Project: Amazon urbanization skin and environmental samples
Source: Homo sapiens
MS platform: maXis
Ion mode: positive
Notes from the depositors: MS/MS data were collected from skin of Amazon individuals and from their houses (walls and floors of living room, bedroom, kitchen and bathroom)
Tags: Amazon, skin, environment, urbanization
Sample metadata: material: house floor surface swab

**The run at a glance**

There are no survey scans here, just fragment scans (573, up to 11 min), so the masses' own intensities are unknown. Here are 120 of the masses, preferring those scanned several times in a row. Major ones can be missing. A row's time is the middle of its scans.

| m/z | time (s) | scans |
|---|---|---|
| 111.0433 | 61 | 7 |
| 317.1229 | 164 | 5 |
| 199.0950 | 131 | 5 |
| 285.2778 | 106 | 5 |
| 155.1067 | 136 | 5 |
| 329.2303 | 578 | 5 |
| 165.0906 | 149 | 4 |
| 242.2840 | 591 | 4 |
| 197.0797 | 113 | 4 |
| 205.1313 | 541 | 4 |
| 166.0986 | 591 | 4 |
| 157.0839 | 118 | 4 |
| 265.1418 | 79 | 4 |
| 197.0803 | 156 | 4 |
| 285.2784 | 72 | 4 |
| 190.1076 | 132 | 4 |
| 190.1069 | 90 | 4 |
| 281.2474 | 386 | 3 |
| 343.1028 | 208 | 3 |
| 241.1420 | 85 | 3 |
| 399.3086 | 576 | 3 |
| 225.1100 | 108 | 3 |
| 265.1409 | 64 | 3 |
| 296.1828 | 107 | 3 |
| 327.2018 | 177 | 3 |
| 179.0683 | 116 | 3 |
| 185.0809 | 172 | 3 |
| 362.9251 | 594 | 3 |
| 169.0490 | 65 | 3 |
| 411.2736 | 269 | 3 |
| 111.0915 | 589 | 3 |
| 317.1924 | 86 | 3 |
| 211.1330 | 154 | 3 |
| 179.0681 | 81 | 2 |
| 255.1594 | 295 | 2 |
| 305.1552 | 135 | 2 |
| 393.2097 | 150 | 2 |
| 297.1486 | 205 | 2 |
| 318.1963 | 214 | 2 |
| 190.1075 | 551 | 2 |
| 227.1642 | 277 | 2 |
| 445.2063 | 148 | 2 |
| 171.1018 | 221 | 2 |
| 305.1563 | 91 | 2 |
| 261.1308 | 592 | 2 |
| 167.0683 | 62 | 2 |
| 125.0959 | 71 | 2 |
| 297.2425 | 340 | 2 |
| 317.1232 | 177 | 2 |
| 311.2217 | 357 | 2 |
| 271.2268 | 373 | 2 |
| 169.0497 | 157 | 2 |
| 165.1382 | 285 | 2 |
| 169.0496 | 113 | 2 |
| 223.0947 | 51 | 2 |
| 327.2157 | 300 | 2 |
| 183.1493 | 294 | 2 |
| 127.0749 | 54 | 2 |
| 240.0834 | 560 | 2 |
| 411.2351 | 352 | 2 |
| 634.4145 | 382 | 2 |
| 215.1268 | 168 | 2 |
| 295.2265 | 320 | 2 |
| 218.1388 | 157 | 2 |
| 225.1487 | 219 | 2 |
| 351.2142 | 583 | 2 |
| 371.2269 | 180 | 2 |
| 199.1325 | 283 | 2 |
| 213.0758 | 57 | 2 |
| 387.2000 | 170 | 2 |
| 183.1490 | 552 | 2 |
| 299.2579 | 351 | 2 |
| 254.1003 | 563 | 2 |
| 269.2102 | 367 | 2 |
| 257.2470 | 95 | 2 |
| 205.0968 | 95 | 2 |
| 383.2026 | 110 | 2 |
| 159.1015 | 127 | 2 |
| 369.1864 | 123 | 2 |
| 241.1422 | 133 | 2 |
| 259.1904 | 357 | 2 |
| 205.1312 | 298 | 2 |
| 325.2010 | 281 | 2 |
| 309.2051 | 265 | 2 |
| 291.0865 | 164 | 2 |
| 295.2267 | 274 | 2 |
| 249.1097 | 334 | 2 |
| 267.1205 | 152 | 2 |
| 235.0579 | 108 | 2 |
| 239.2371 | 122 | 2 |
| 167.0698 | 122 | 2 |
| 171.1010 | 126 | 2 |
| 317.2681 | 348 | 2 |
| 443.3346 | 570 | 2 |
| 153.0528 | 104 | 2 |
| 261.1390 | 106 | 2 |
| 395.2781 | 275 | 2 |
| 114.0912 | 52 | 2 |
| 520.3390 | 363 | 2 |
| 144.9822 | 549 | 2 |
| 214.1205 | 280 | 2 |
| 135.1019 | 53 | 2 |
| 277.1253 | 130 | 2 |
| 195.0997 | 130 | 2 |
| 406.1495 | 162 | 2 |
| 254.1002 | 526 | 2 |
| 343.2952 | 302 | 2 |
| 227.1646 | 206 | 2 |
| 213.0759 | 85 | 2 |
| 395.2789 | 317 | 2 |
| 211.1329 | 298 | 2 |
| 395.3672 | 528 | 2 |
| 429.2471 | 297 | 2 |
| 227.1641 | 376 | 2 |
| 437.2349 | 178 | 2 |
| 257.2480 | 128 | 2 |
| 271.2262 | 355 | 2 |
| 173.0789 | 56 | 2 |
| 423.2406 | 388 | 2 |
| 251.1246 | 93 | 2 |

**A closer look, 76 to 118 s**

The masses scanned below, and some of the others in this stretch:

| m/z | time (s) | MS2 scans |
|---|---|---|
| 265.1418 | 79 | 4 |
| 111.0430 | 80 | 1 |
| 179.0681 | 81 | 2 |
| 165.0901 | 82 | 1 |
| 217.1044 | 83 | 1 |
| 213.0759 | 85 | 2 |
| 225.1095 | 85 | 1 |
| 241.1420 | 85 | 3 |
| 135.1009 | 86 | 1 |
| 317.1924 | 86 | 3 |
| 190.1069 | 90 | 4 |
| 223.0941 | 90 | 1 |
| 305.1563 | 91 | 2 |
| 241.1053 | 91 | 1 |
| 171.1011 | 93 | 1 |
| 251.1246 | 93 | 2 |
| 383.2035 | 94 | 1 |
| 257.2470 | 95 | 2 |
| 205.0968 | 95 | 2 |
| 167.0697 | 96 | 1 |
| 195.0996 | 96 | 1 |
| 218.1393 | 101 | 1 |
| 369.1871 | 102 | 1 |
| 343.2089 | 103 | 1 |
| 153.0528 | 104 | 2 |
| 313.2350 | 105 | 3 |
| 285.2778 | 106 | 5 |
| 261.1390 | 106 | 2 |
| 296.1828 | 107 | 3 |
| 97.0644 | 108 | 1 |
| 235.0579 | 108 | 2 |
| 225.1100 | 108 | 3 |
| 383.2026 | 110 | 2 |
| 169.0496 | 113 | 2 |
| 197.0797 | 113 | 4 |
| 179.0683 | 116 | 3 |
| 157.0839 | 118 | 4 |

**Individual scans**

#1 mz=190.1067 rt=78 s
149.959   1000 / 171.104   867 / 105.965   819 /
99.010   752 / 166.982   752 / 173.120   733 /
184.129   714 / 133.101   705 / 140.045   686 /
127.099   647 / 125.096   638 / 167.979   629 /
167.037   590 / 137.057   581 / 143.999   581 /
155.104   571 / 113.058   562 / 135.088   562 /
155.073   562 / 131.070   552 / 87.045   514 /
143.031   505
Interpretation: Tentative composition C8H16NO4+. This scan alone may not settle the call. Much of the strong signal is not assigned to this ion.

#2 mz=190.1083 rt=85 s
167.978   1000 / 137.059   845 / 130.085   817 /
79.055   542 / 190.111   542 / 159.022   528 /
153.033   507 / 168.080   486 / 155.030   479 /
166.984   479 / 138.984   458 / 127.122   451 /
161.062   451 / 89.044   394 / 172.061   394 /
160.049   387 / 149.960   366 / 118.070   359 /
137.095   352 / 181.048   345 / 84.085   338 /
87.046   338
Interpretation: No confident formula. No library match.

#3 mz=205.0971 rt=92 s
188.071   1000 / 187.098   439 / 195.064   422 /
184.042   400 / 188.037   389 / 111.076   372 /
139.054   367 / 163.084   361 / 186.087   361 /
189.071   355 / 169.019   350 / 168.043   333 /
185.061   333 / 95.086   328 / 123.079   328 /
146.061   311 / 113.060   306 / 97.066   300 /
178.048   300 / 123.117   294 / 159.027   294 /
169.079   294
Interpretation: C11H13N2O2+; most likely C11H12N2O2 as [M+H]+. No structure assigned. Much of the strong signal is not assigned to this ion.

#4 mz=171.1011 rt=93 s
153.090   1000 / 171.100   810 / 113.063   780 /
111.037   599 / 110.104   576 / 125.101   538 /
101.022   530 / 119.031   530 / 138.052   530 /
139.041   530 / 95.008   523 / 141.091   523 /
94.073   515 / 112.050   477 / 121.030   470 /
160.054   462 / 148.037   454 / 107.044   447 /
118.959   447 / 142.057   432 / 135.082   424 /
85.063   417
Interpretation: Tentative composition C9H15O3+. Much of the strong signal is not assigned to this ion.

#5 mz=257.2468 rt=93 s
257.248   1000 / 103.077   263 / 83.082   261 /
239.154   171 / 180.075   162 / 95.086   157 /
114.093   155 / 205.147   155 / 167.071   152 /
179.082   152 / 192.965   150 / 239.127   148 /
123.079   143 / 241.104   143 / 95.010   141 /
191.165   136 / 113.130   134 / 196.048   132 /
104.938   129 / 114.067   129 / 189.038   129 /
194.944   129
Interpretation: Tentative composition C16H33O2+. Much of the strong signal is not assigned to this ion.

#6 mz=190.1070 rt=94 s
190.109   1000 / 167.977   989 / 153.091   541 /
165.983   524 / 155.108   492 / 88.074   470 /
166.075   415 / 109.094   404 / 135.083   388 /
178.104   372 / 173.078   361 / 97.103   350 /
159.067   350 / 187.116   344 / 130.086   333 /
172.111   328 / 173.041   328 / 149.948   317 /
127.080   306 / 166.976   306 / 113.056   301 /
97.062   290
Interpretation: Mass differences fit C2H4O2 to 130.086. No confident formula. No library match.

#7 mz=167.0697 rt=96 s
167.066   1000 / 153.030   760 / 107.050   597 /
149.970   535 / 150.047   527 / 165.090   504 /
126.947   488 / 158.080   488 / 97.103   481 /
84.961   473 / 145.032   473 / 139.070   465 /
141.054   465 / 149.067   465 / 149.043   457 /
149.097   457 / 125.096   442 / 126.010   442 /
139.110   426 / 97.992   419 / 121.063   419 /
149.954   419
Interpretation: No confident formula. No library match.

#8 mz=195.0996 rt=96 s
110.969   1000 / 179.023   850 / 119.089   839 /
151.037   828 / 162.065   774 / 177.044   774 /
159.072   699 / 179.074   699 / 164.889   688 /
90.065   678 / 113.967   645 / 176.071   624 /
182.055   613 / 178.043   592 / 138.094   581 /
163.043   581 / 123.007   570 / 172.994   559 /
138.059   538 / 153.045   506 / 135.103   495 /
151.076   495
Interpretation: Fragments with one fitting formula: 151.076 C9H11O2+. No confident formula. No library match.

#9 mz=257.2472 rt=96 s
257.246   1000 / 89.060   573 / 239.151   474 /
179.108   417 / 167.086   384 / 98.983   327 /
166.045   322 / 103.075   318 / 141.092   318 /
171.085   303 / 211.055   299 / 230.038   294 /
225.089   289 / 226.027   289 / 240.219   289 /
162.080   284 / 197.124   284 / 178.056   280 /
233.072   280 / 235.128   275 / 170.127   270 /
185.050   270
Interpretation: Tentative composition C16H33O2+. Much of the strong signal is not assigned to this ion.

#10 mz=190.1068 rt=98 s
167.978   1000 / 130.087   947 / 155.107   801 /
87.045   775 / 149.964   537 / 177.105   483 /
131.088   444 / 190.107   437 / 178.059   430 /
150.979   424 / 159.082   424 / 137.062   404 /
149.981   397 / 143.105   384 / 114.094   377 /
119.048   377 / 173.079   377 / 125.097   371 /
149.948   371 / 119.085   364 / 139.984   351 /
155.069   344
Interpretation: Tentative composition C8H16NO4+. Much of the strong signal is not assigned to this ion.

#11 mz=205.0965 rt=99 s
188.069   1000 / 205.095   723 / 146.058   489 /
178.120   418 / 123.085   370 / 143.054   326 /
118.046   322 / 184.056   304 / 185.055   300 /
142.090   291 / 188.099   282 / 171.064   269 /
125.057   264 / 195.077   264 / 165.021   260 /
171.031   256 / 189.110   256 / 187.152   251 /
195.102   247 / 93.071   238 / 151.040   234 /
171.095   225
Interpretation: Mass differences fit NH3 to 188.069. Fragments with one fitting formula: 93.071 C7H9+. No confident formula. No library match.

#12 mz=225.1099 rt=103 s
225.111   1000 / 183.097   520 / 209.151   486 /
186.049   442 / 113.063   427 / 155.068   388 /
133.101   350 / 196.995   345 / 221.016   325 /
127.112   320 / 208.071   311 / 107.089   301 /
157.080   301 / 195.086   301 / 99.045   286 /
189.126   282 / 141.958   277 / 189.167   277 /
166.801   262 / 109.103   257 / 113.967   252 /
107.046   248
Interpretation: Fragments with one fitting formula: 127.112 C8H15O+, 99.045 C5H7O2+. No confident formula. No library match.

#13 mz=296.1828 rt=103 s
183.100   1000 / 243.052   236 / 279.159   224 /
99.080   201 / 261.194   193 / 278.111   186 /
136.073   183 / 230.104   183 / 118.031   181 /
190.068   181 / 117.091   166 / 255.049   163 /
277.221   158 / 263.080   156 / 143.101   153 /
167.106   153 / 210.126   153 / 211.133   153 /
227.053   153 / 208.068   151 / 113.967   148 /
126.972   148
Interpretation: No confident formula. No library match.

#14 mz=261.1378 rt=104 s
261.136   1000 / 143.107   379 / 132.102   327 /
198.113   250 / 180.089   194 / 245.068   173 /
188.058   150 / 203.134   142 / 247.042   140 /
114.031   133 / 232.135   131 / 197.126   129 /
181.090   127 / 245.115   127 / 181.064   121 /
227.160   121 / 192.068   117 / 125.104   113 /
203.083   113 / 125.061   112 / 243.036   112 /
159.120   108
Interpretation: Fragments with one fitting formula: 143.107 C8H15O2+. No confident formula. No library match.

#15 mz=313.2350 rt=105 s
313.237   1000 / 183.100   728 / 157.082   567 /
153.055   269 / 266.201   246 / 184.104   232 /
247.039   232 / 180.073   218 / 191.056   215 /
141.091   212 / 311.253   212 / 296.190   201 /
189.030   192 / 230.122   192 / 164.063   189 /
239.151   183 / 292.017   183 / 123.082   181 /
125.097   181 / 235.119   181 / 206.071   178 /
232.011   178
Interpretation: No confident formula. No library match.

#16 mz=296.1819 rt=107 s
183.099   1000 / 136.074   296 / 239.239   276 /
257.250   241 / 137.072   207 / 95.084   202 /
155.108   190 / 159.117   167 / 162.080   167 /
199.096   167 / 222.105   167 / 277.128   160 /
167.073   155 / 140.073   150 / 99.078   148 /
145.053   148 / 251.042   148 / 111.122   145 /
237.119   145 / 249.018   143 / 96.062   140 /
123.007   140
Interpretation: No confident formula. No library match.

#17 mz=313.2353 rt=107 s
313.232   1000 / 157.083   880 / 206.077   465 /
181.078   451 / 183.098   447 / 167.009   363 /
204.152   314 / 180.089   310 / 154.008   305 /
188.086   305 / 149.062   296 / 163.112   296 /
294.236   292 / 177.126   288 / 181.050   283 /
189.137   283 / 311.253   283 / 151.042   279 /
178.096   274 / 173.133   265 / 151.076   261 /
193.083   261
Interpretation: No confident formula. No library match.

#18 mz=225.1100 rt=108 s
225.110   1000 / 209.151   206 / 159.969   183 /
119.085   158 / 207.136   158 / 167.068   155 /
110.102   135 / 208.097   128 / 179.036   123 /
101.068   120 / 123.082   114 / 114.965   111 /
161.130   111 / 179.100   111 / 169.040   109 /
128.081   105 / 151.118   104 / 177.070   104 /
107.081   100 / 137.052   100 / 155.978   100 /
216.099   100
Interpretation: Tentative composition C10H18NaO4+. The call may need more than this one scan.

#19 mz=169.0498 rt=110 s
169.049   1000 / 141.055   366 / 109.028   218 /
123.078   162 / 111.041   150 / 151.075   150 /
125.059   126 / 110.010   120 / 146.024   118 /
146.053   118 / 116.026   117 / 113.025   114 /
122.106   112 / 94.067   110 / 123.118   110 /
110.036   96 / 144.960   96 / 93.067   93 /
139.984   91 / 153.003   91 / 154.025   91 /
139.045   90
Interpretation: Composition C8H9O4+; not identified further.

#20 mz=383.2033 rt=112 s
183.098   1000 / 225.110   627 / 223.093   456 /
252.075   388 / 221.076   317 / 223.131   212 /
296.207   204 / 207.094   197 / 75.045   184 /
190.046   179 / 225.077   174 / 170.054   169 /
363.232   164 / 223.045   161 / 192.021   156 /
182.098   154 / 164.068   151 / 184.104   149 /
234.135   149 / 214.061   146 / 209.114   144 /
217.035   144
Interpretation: Fragments with one fitting formula: 75.045 C3H7O2+. No confident formula. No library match.

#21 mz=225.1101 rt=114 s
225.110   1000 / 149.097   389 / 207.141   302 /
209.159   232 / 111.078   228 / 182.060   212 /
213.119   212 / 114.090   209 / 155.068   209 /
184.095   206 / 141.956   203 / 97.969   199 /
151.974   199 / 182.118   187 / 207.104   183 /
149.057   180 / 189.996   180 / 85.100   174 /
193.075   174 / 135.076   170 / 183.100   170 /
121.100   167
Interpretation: Tentative composition C10H18NaO4+. The call may need more than this one scan. Much of the strong signal is not assigned to this ion.

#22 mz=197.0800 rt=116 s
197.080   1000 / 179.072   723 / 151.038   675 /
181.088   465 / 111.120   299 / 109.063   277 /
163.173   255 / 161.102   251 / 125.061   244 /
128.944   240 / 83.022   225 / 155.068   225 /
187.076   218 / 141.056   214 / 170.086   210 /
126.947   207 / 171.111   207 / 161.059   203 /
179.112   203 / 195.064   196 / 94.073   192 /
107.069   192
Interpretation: Tentative composition C10H13O4+. The call may need more than this one scan. Much of the strong signal is not assigned to this ion.

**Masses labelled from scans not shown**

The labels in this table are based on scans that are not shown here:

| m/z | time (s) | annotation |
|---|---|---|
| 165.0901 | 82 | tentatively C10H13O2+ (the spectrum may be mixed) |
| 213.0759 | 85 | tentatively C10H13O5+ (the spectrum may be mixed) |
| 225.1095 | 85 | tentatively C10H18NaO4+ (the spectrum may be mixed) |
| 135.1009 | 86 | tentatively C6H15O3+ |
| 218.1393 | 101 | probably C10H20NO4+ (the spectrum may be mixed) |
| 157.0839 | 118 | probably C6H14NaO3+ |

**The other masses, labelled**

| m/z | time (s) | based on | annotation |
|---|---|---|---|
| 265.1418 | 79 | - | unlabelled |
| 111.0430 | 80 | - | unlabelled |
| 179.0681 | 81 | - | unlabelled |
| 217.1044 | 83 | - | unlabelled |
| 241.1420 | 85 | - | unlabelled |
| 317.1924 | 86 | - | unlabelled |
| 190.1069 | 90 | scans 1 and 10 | tentatively C8H16NO4+ (the spectrum may be mixed) |
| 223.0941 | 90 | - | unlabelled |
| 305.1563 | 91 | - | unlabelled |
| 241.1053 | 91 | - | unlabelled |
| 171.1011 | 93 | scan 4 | tentatively C9H15O3+ (the spectrum may be mixed) |
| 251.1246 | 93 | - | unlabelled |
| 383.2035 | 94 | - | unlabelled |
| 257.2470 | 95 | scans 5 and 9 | tentatively C16H33O2+ (the spectrum may be mixed) |
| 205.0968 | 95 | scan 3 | probably C11H12N2O2 [M+H]+ (the spectrum may be mixed) |
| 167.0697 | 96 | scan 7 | unlabelled |
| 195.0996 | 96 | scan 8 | unlabelled |
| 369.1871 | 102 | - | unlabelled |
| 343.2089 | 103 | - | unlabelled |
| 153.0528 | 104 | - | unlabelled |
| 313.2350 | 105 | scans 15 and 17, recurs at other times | unlabelled (perhaps background, or a peak's tail) |
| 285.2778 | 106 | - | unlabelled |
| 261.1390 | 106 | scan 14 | unlabelled |
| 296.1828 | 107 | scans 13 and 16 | unlabelled |
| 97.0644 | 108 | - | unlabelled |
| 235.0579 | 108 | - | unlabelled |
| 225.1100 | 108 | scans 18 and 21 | tentatively C10H18NaO4+ |
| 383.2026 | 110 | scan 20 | unlabelled |
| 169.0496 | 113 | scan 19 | probably C8H9O4+ |
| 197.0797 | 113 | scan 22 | tentatively C10H13O4+ (the spectrum may be mixed) |
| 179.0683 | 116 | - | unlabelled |